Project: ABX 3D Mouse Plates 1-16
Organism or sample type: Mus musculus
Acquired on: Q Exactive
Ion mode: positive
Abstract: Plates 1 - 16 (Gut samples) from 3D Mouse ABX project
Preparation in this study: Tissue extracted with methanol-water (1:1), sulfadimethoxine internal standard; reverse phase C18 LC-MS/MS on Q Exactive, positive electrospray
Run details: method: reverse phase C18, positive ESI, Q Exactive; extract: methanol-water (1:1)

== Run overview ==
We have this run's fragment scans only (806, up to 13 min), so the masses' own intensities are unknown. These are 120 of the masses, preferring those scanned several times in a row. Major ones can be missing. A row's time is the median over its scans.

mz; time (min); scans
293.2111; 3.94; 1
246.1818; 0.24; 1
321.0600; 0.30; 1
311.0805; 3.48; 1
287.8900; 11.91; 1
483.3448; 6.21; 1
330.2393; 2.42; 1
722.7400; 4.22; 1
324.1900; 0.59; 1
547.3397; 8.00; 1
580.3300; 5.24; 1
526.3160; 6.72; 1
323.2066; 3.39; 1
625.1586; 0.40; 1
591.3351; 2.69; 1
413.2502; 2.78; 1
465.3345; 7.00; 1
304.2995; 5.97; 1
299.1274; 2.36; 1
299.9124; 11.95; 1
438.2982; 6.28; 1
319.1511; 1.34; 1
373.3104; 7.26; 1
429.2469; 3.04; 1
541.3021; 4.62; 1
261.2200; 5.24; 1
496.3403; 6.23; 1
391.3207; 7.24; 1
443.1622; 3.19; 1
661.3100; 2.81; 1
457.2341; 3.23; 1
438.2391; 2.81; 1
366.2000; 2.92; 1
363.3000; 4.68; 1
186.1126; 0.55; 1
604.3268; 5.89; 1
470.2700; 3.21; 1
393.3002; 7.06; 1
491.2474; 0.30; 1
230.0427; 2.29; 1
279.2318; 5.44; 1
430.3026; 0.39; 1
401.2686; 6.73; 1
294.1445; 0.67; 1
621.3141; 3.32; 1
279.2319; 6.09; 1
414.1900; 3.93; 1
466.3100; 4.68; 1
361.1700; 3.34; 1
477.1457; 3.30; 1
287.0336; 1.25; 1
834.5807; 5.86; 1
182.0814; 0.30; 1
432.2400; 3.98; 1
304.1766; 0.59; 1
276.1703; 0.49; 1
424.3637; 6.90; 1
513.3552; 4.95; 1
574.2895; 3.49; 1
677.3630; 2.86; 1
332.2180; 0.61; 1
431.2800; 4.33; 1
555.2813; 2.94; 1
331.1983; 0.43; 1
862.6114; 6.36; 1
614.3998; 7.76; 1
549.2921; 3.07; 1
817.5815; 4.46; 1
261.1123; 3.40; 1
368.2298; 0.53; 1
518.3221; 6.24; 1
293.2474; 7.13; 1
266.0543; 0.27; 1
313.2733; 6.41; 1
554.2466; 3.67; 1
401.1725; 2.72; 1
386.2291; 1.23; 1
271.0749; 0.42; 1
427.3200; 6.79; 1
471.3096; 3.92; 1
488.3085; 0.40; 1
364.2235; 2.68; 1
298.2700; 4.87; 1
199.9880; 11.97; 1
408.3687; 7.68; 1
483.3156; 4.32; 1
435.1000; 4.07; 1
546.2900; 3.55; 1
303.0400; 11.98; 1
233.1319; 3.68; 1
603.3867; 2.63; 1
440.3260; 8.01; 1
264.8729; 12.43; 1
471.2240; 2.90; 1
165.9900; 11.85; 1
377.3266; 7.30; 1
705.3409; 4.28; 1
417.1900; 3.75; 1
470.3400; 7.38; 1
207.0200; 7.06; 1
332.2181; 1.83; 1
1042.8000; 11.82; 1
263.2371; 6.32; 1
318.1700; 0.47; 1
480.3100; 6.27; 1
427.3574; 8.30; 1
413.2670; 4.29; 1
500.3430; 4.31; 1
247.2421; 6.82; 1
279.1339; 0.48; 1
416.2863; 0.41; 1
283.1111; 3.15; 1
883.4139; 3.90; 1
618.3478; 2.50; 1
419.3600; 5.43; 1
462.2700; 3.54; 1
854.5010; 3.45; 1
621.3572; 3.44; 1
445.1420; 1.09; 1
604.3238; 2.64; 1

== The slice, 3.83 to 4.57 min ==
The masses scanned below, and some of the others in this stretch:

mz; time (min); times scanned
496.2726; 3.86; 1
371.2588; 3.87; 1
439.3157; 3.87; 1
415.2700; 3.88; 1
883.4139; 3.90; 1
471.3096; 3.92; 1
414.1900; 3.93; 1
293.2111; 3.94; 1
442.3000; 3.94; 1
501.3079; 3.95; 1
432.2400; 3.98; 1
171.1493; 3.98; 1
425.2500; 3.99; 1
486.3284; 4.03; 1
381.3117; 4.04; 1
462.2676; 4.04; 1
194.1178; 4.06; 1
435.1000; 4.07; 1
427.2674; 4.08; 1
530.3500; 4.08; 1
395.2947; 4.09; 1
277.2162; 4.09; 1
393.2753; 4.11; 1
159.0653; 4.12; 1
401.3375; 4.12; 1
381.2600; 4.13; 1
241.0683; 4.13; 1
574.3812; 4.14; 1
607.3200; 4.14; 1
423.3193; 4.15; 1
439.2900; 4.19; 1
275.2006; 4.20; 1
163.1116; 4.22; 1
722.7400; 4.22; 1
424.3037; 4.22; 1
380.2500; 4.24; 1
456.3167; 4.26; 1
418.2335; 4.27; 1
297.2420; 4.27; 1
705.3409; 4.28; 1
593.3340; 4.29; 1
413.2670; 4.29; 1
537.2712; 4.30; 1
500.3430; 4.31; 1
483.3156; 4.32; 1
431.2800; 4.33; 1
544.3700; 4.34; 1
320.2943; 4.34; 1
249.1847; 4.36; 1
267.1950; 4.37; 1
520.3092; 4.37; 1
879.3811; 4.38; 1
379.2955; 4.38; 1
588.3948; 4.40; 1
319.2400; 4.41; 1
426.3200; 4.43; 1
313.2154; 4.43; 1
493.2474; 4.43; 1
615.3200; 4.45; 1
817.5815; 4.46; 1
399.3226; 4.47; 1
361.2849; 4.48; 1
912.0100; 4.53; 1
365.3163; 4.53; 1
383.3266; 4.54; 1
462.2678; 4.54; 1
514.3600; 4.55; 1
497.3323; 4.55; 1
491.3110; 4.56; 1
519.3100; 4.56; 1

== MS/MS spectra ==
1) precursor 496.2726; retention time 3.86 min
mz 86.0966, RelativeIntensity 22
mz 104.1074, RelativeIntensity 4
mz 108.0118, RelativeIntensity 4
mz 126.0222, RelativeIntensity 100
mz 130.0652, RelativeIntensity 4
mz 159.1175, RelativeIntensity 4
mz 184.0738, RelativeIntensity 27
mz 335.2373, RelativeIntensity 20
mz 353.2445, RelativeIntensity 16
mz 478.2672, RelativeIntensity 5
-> Ion formula probably C26H42NO6S+. Class: Steroids and steroid derivatives.

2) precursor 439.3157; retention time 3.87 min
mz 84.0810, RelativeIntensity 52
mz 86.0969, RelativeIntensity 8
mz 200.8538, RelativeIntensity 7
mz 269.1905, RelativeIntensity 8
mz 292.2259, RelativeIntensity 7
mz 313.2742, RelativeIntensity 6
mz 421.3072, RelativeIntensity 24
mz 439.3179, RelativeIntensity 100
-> Ion formula probably C24H43N2O5+. A better scan would help confirm this.

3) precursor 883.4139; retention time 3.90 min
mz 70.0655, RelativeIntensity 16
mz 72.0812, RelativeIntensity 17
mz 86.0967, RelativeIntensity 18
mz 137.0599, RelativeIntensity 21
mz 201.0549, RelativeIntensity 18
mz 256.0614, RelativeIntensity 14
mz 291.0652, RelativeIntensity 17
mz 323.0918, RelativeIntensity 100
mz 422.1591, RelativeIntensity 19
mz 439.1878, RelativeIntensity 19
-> Small ions: 86.0967 C5H12N+, 72.0812 C4H10N+, 70.0655 C4H8N+. Commonly read as 86.0967 (leucine or isoleucine immonium), 70.0655 (proline immonium), though other structures fit. Formula: undetermined. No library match.

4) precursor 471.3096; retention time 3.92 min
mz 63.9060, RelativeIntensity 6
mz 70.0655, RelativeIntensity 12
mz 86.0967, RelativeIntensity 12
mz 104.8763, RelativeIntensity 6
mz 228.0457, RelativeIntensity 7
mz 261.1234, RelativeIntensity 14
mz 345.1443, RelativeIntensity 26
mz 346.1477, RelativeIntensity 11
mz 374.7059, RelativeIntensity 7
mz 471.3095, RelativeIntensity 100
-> Small ions: 86.0967 C5H12N+, 70.0655 C4H8N+. Commonly read as 86.0967 (leucine or isoleucine immonium), 70.0655 (proline immonium), though other structures fit. Formula: undetermined. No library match.

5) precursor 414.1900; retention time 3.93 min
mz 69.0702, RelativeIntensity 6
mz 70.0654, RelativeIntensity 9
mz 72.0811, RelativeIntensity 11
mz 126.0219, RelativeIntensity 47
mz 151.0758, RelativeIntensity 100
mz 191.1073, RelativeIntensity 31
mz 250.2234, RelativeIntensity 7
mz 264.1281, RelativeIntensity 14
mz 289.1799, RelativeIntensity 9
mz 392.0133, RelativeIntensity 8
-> Small ions: 72.0811 C4H10N+, 70.0654 C4H8N+, 69.0702 C5H9+. Formula: undetermined. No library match.

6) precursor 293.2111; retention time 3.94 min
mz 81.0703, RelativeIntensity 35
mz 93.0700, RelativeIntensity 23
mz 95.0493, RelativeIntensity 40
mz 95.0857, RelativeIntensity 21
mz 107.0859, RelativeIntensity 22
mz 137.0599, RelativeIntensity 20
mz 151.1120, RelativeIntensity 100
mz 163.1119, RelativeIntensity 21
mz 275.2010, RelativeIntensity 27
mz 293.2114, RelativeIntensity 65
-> The ion is C18H29O3+.

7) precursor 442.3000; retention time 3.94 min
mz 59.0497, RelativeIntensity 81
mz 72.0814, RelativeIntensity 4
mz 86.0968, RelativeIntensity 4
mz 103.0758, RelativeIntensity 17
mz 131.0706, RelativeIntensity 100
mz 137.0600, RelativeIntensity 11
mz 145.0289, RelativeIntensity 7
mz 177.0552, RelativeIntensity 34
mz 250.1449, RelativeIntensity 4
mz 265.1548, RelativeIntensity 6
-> Small ions: 131.0706 C6H11O3+, 103.0758 C5H11O2+, 59.0497 C3H7O+. Ranked ion formulas (unconfirmed): C24H44NO4S+ 0.13. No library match.

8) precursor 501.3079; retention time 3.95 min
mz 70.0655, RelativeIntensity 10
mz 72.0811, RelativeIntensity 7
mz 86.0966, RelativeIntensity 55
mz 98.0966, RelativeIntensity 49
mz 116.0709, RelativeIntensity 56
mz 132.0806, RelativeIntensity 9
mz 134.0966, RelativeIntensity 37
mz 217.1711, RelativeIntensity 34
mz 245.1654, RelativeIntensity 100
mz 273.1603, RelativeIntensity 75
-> Small ions: 134.0966 C9H12N+, 116.0709 C5H10NO2+, 98.0966 C6H12N+, 86.0966 C5H12N+, 70.0655 C4H8N+. Commonly read as 86.0966 (leucine or isoleucine immonium), though other structures fit. Ranked ion formulas (unconfirmed): C27H41N4O5+ 0.25. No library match.

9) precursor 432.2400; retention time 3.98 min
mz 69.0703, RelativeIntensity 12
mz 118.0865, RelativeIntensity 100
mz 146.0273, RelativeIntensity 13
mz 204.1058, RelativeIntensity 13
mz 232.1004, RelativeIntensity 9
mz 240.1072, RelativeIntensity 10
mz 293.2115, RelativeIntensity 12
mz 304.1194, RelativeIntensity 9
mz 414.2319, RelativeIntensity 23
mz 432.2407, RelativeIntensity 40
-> Ion formula probably C21H38NO6S+. A better scan would help confirm this.

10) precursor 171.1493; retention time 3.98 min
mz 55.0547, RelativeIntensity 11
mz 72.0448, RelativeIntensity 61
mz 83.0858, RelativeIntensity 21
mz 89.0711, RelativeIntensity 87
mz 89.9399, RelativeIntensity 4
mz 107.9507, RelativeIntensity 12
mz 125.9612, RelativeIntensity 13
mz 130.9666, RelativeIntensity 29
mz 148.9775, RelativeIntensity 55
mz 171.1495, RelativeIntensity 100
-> [M+H]+ of C9H18N2O; a weak lead is 3-Cyclohexyl-1,1-dimethylurea, CN(C)C(=O)NC1CCCCC1 or something close to it.
Possible structures for C9H18N2O [M+H]+ (probability): 3-Cyclohexyl-1,1-dimethylurea, CN(C)C(=O)NC1CCCCC1 (0.35) | none of these (0.65)

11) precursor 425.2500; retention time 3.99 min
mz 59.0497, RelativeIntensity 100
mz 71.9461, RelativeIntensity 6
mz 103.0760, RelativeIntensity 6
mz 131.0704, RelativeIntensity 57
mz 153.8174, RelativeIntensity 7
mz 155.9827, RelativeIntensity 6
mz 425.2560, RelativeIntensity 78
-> Small ions: 131.0704 C6H11O3+, 103.0760 C5H11O2+, 59.0497 C3H7O+. Ranked ion formulas (unconfirmed): C18H37N2O9+ 0.17. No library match.

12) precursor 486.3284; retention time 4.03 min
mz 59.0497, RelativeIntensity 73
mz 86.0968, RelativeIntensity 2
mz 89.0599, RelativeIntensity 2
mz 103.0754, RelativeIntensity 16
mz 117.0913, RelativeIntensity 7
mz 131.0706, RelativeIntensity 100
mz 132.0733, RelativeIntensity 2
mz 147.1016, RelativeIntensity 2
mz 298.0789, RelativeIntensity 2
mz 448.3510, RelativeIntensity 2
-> Ion formula probably C23H44N5O6+. A better scan would help confirm this.

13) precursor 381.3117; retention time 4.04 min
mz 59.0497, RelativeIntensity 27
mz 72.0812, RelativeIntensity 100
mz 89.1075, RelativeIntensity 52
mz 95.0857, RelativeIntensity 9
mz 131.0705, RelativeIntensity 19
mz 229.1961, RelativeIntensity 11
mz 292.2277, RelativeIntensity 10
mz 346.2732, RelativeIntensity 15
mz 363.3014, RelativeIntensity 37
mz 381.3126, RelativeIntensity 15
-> Likely formula C22H40N2O3 ([M+H]+, ion C22H41N2O3+).
Possible structures for C22H40N2O3 [M+H]+ (probability): CCCCCC(O)C=CC1CCC(=O)C1CCCCC(=O)NCCCCN (in silico) (0.11) | none of these (0.89)

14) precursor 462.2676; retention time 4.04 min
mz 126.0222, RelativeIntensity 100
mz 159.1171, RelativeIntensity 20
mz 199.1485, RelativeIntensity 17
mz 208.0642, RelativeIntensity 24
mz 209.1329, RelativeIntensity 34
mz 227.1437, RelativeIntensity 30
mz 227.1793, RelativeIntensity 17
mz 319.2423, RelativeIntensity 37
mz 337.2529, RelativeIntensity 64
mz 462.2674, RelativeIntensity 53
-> Ion formula probably C26H40NO4S+.

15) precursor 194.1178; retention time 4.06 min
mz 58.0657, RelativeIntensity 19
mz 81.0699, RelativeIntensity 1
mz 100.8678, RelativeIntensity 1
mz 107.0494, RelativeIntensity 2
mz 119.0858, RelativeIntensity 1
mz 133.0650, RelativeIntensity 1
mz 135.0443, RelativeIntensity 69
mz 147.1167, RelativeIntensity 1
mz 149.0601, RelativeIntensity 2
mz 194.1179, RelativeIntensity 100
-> Precursor loses C3H9N to 135.0443. Tentatively (4-carboxyphenyl)methyl-trimethylazanium, C[N+](C)(C)Cc1ccc(C(=O)O)cc1 (C11H16NO2, [M]+).
Possible structures for C11H16NO2 [M]+ (probability): (4-carboxyphenyl)methyl-trimethylazanium, C[N+](C)(C)Cc1ccc(C(=O)O)cc1 (0.58) | (3-carboxyphenyl)methyl-trimethylazanium, C[N+](C)(C)Cc1cccc(C(=O)O)c1 (0.06) | none of these (0.36)

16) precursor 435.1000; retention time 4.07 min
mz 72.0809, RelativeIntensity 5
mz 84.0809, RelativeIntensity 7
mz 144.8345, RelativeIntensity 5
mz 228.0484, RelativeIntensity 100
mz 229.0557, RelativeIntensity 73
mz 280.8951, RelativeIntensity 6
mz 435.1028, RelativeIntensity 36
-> Small ions: 84.0809 C5H10N+, 72.0809 C4H10N+. Ranked ion formulas (unconfirmed): C14H19N4O12+ 0.32. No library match.

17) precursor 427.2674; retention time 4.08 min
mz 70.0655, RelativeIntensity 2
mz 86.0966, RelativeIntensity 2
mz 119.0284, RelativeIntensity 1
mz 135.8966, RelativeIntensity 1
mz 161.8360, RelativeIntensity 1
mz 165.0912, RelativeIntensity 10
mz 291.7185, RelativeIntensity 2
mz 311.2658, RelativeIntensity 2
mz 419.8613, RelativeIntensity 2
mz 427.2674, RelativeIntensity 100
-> Small ions: 86.0966 C5H12N+, 70.0655 C4H8N+. Commonly read as 86.0966 (leucine or isoleucine immonium), though other structures fit. Formula: undetermined. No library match.

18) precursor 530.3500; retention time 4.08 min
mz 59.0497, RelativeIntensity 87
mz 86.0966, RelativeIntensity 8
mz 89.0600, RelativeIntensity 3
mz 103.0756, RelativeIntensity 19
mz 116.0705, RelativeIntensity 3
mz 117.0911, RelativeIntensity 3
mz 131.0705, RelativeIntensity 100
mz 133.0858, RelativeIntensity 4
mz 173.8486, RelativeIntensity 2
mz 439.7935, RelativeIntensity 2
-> Small ions: 131.0705 C6H11O3+, 103.0756 C5H11O2+, 86.0966 C5H12N+, 59.0497 C3H7O+. Ranked ion formulas (unconfirmed): C31H48NO6+ 0.18. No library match.

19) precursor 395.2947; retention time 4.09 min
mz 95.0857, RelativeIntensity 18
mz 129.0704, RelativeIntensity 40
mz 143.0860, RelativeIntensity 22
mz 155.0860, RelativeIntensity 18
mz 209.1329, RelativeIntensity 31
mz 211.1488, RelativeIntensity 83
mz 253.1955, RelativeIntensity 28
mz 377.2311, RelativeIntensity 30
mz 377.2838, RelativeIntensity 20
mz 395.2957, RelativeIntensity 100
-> Formula only (level 4): ion C27H39O2+; adduct uncertain.

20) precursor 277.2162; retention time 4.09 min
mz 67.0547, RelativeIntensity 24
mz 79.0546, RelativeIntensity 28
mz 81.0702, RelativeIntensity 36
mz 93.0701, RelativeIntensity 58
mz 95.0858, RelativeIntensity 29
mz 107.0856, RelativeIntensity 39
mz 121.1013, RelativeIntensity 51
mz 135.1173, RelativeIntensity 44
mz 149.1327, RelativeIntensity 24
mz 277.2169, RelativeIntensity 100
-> The ion is C18H29O2+.

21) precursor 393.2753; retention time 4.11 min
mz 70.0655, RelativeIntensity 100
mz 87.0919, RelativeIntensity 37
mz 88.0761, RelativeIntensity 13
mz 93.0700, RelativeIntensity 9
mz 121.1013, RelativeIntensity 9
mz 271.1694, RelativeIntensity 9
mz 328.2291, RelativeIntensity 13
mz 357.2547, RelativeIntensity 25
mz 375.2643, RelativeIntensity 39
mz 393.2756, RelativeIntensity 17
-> Likely formula C22H36N2O4 ([M+H]+, ion C22H37N2O4+).

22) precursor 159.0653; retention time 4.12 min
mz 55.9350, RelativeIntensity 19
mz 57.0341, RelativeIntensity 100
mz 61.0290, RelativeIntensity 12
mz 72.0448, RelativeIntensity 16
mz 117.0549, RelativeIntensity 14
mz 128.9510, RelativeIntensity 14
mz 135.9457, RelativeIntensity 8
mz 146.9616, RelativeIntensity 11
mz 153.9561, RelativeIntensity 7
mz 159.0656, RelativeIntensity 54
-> Precursor loses C2H2O to 117.0549. Ion formula probably C7H11O4+. May be an in-source fragment.

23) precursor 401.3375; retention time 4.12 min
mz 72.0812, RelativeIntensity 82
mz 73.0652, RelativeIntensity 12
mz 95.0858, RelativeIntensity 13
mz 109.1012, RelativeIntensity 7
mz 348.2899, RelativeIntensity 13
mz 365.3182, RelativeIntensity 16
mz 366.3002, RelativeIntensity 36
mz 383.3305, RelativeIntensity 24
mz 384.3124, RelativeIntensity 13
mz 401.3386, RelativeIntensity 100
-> Likely formula C22H44N2O4 ([M+H]+, ion C22H45N2O4+).

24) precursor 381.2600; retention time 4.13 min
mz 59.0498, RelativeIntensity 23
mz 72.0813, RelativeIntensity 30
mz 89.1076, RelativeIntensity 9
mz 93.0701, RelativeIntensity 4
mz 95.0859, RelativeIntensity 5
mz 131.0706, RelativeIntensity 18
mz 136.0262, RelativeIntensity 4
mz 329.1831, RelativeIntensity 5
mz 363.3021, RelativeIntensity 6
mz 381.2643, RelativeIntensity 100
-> Small ions: 131.0706 C6H11O3+, 95.0859 C7H11+, 89.1076 C4H13N2+, 72.0813 C4H10N+, 59.0498 C3H7O+. Ranked ion formulas (unconfirmed): C17H37N2O7+ 0.20. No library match.

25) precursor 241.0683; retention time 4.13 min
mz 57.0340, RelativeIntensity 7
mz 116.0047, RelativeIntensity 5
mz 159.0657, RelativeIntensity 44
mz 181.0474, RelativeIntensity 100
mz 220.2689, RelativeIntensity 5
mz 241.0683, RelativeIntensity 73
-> Precursor loses C2H4O2 to 181.0474. Likely triacetin, CC(=O)OCC(COC(C)=O)OC(C)=O (C9H14O6, [M+Na]+). Class: Glycerolipids.
Possible structures for C9H14O6 [M+Na]+ (probability): triacetin, CC(=O)OCC(COC(C)=O)OC(C)=O (0.78) | none of these (0.22)

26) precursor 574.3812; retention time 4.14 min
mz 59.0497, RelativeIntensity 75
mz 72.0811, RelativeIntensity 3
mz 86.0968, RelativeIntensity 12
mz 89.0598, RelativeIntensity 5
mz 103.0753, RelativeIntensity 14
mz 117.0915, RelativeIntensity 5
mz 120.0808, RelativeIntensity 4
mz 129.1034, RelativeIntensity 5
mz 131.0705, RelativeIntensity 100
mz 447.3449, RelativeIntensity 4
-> Likely formula C26H52O12 ([M+NH4]+, ion C26H56NO12+).
Possible structures (probability): COCCOCCOCCOCCOCCOCCOCCOCCOCCOCCC(=O)OC(C)(C)C as [M+NH4]+ (0.11) | COCCOCCOCCOCCOCCOCCNCCOCCOCCOCCOCCOCCOC as [M+H]+ (0.05) | CCCCOCCOCCOCCOCCOCCOCCOCCOCCOCCOCCC(=O)OC as [M+NH4]+ (0.05) | none of these (0.79)

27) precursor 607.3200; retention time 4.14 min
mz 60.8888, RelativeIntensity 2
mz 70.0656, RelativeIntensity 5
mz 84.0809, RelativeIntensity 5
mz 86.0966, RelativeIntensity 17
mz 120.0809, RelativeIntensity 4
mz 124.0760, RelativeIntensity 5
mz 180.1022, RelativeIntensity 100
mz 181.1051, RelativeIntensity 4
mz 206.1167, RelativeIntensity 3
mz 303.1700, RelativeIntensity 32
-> Small ions: 86.0966 C5H12N+, 84.0809 C5H10N+. Commonly read as 86.0966 (leucine or isoleucine immonium), though other structures fit. Formula: undetermined. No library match.

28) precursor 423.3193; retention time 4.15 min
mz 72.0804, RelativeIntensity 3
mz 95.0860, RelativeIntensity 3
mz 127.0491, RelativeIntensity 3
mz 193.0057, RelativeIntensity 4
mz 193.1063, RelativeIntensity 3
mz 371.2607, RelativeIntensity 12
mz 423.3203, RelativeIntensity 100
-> Appears at about the same time as scan 23, and the two masses fit one molecule, C22H44N2O4, as [M+H]+ there and [M+Na]+ here. That would make the ion C22H44N2NaO4+.

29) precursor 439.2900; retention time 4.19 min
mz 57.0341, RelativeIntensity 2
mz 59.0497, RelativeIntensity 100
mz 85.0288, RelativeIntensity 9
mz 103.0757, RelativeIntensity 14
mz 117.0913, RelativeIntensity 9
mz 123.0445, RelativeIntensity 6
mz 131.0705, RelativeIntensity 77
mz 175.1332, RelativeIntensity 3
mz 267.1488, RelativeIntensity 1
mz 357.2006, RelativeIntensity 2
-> Likely formula C21H42O9 ([M+H]+, ion C21H43O9+). Class: Organooxygen compounds.
Possible structures for C21H42O9 [M+H]+ (probability): CC(O)COC(C)COC(C)COC(C)COC(C)COC(C)COC(C)C(=O)O (in silico) (0.17) | CC(O)COC(C)COC(C)COC(C)COC(C)COC(C)COCCC(=O)O (0.08) | none of these (0.75)

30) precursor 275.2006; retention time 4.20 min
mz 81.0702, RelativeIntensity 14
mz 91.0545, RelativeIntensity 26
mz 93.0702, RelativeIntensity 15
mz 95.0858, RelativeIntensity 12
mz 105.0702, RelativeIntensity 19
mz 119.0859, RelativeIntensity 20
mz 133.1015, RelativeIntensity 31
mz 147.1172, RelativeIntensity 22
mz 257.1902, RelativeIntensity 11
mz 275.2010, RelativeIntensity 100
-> The ion is C18H27O2+. Class: Fatty Acyls.

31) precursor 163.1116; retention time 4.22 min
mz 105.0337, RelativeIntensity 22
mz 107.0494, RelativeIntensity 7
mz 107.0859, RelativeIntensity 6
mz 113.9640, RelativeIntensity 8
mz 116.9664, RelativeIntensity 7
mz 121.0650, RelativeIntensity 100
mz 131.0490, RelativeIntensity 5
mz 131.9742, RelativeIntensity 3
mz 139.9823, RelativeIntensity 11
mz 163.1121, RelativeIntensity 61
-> Precursor loses C3H6 to 121.0650. Likely formula C11H14O ([M+H]+, ion C11H15O+).
Possible structures for C11H14O [M+H]+ (probability): 4'-Isopropylacetophenone, CC(=O)c1ccc(C(C)C)cc1 (0.44) | none of these (0.56)

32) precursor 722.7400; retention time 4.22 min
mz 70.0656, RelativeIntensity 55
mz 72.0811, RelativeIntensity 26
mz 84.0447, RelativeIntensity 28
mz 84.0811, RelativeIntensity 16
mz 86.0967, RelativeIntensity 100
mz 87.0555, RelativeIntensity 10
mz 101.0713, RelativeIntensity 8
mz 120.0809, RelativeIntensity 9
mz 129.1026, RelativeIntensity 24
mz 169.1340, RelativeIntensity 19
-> Small ions: 86.0967 C5H12N+, 84.0447 C4H6NO+, 72.0811 C4H10N+, 70.0656 C4H8N+. Commonly read as 86.0967 (leucine or isoleucine immonium), 84.0447 (glutamate or glutamine fragment), 70.0656 (proline immonium), though other structures fit. Ranked ion formulas (unconfirmed): C47H96NO3+ 0.71. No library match.

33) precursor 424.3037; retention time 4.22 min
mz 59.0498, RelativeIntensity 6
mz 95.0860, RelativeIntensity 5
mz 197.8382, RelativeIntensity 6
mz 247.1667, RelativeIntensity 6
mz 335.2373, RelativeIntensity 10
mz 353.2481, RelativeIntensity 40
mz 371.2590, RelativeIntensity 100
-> [M+NH4]+ of C24H38O5; a weak lead is 7-Ketodeoxycholic acid, CC(CCC(=O)O)C1CCC2C3C(=O)CC4CC(O)CCC4(C)C3CC(O)C12C or something close to it. Class: Steroids and steroid derivatives.
Possible structures for C24H38O5 [M+NH4]+ (probability): 7-Ketodeoxycholic acid, CC(CCC(=O)O)C1CCC2C3C(=O)CC4CC(O)CCC4(C)C3CC(O)C12C (0.28) | CC(CCC(=O)O)C1CCC2C3C(=O)C(O)C4CC(O)CCC4(C)C3CCC12C (0.03) | none of these (0.69)

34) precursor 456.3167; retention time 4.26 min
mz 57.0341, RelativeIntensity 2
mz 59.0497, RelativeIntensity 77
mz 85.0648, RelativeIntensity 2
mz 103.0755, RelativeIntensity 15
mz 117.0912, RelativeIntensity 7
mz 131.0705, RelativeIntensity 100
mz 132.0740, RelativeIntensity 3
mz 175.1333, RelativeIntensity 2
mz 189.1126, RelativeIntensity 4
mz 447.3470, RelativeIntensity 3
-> Elutes with scan 29, and the two masses fit one molecule, C21H42O9, as [M+H]+ there and [M+NH4]+ here. The ion is then C21H46NO9+.
Possible structures for C21H42O9 [M+NH4]+ (probability): CC(O)COC(C)COC(C)COC(C)COC(C)COC(C)COC(C)C(=O)O (in silico) (0.15) | CC(O)COC(C)COC(C)COC(C)COC(C)COC(C)COCCC(=O)O (0.05) | none of these (0.80)

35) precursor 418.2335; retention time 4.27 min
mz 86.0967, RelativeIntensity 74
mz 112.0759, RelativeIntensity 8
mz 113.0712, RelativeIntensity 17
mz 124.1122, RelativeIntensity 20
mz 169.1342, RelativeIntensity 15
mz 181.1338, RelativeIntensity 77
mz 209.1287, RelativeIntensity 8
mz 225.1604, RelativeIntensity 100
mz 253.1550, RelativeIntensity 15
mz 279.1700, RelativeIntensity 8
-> Small ions: 169.1342 C9H17N2O+, 124.1122 C8H14N+, 113.0712 C5H9N2O+, 112.0759 C6H10NO+, 86.0967 C5H12N+. Commonly read as 86.0967 (leucine or isoleucine immonium), though other structures fit. Ranked ion formulas (unconfirmed): C22H32N3O5+ 0.55. If right, neutral C22H31N3O5, [M+H]+. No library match.

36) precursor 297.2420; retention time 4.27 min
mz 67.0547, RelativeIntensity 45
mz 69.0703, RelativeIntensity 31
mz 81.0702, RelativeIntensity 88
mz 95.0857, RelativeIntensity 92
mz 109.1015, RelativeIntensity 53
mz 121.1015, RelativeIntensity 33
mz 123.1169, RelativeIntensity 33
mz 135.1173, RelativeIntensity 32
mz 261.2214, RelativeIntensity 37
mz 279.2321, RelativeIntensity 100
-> The ion is C18H33O3+.

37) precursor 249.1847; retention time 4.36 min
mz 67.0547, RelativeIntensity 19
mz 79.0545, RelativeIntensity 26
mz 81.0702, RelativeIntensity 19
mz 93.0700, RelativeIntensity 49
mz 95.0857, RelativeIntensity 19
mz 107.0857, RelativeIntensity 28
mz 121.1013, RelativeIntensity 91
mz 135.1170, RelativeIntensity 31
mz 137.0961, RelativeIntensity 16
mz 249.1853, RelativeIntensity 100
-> The ion is C16H25O2+.

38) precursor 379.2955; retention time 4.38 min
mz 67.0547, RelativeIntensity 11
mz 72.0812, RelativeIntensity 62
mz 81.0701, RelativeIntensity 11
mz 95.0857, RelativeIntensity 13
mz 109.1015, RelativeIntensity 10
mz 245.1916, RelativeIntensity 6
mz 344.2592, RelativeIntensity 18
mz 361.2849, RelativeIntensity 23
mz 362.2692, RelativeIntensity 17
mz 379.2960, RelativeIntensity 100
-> Likely formula C22H38N2O3 ([M+H]+, ion C22H39N2O3+).

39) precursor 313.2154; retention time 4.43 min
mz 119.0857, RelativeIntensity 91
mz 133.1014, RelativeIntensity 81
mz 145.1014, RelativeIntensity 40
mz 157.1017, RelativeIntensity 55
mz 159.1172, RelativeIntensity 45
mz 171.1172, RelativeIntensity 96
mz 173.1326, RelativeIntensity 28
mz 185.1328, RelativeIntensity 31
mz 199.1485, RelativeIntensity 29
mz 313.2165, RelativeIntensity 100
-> Ion formula probably C21H29O2+.

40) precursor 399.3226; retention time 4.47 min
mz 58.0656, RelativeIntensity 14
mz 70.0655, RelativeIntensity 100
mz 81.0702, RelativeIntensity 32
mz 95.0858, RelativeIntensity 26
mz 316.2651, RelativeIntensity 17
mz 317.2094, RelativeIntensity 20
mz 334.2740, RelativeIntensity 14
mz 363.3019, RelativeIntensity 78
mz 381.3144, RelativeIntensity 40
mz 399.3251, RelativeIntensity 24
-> Likely formula C22H42N2O4 ([M+H]+, ion C22H43N2O4+).

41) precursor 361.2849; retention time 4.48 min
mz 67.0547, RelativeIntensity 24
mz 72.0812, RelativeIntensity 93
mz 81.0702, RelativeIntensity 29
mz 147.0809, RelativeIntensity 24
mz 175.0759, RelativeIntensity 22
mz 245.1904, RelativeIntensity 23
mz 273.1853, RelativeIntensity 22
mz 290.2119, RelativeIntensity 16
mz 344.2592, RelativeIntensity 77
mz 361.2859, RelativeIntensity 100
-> The ion is C22H37N2O2+.

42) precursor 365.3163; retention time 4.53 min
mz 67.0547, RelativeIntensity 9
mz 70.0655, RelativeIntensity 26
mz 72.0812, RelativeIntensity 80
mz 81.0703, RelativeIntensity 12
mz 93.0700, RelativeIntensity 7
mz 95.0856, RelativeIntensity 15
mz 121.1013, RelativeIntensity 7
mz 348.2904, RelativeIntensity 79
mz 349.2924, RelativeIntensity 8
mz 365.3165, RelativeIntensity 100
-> The ion is C22H41N2O2+.

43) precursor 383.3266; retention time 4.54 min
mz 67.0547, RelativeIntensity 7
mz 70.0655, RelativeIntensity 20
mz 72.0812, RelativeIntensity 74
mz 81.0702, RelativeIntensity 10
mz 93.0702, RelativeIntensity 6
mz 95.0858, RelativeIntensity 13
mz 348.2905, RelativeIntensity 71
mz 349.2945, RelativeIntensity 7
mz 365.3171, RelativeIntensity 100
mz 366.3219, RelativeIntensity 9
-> Likely formula C22H42N2O3 ([M+H]+, ion C22H43N2O3+).

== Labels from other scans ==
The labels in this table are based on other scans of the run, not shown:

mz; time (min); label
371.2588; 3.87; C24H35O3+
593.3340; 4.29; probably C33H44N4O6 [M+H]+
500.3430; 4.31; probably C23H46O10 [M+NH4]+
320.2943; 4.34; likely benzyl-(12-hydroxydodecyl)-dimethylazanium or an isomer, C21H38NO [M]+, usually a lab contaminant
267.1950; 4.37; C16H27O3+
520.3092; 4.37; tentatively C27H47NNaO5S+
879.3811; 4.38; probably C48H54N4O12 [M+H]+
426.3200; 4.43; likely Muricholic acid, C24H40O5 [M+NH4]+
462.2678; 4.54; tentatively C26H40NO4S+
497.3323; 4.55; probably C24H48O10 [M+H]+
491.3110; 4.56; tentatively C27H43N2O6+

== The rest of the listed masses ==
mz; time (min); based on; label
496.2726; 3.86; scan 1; tentatively C26H42NO6S+
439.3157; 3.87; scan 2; tentatively C24H43N2O5+
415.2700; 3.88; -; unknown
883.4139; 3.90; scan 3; unknown
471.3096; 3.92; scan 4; unknown
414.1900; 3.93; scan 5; unknown
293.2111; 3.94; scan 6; C18H29O3+
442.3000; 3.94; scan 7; unknown
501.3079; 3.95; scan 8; unknown
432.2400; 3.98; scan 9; tentatively C21H38NO6S+
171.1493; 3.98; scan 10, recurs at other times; tentatively 3-Cyclohexyl-1,1-dimethylurea or an isomer, C9H18N2O [M+H]+ (perhaps background, or a peak's tail)
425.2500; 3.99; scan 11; unknown
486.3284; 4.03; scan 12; tentatively C23H44N5O6+
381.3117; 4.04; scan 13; probably C22H40N2O3 [M+H]+
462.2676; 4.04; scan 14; tentatively C26H40NO4S+
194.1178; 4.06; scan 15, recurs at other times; tentatively (4-carboxyphenyl)methyl-trimethylazanium, C11H16NO2 [M]+, usually a lab contaminant (perhaps background, or a peak's tail)
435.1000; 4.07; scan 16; unknown
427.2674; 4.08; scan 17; unknown
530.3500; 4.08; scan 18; unknown
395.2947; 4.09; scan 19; C27H39O2+
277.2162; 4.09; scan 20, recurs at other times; C18H29O2+ (perhaps background, or a peak's tail)
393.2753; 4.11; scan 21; probably C22H36N2O4 [M+H]+
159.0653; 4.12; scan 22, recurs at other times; tentatively C7H11O4+ (perhaps background, or a peak's tail)
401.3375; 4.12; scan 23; probably C22H44N2O4 [M+H]+
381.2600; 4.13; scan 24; unknown
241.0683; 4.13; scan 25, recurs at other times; likely triacetin, C9H14O6 [M+Na]+ (perhaps background, or a peak's tail)
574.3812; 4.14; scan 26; probably C26H52O12 [M+NH4]+
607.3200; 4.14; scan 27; unknown
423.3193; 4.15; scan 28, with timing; probably [M+Na]+ of the molecule that gives 401.3375 (C22H44N2O4)
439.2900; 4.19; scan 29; probably C21H42O9 [M+H]+
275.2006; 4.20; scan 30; C18H27O2+
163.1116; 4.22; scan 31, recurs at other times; probably C11H14O [M+H]+ (perhaps background, or a peak's tail)
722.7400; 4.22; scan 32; unknown
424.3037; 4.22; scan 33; tentatively 7-Ketodeoxycholic acid or an isomer, C24H38O5 [M+NH4]+
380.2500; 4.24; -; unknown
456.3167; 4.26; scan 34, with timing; probably [M+NH4]+ of the molecule that gives 439.2900 (C21H42O9)
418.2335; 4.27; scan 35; unknown
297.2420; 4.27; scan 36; C18H33O3+
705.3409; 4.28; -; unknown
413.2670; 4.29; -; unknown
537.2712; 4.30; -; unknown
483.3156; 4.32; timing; probably [M+H]+ of the molecule that gives 500.3430 (C23H46O10)
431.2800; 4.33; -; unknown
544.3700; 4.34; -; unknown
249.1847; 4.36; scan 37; C16H25O2+
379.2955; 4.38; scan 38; probably C22H38N2O3 [M+H]+
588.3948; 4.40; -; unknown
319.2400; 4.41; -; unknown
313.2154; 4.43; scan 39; tentatively C21H29O2+
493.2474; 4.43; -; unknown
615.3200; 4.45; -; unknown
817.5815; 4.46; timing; probably [2M+H]+ of the molecule that gives 426.3200 (likely Muricholic acid)
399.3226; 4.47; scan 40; probably C22H42N2O4 [M+H]+
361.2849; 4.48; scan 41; C22H37N2O2+
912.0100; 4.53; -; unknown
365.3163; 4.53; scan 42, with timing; probably [M+H-H2O]+ of the molecule that gives 383.3266 (C22H42N2O3)
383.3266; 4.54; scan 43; probably C22H42N2O3 [M+H]+
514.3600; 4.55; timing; probably [M+NH4]+ of the molecule that gives 497.3323 (C24H48O10)
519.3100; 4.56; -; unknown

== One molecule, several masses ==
- At 4.12 min, 2 masses probably come from one molecule, C22H44N2O4: 401.3375 [M+H]+ and 423.3193 [M+Na]+.
- At 4.19 min, 2 masses probably come from one molecule, C21H42O9: 439.2900 [M+H]+ and 456.3167 [M+NH4]+.
- At 4.31 min, 2 masses probably come from one molecule, C23H46O10: 500.3430 [M+NH4]+ and 483.3156 [M+H]+.
- At 4.43 min, 2 masses probably come from one molecule, likely Muricholic acid (C24H40O5): 426.3200 [M+NH4]+ and 817.5815 [2M+H]+.
- At 4.54 min, 2 masses probably come from one molecule, C22H42N2O3: 383.3266 [M+H]+ and 365.3163 [M+H-H2O]+.
- At 4.55 min, 2 masses probably come from one molecule, C24H48O10: 497.3323 [M+H]+ and 514.3600 [M+NH4]+.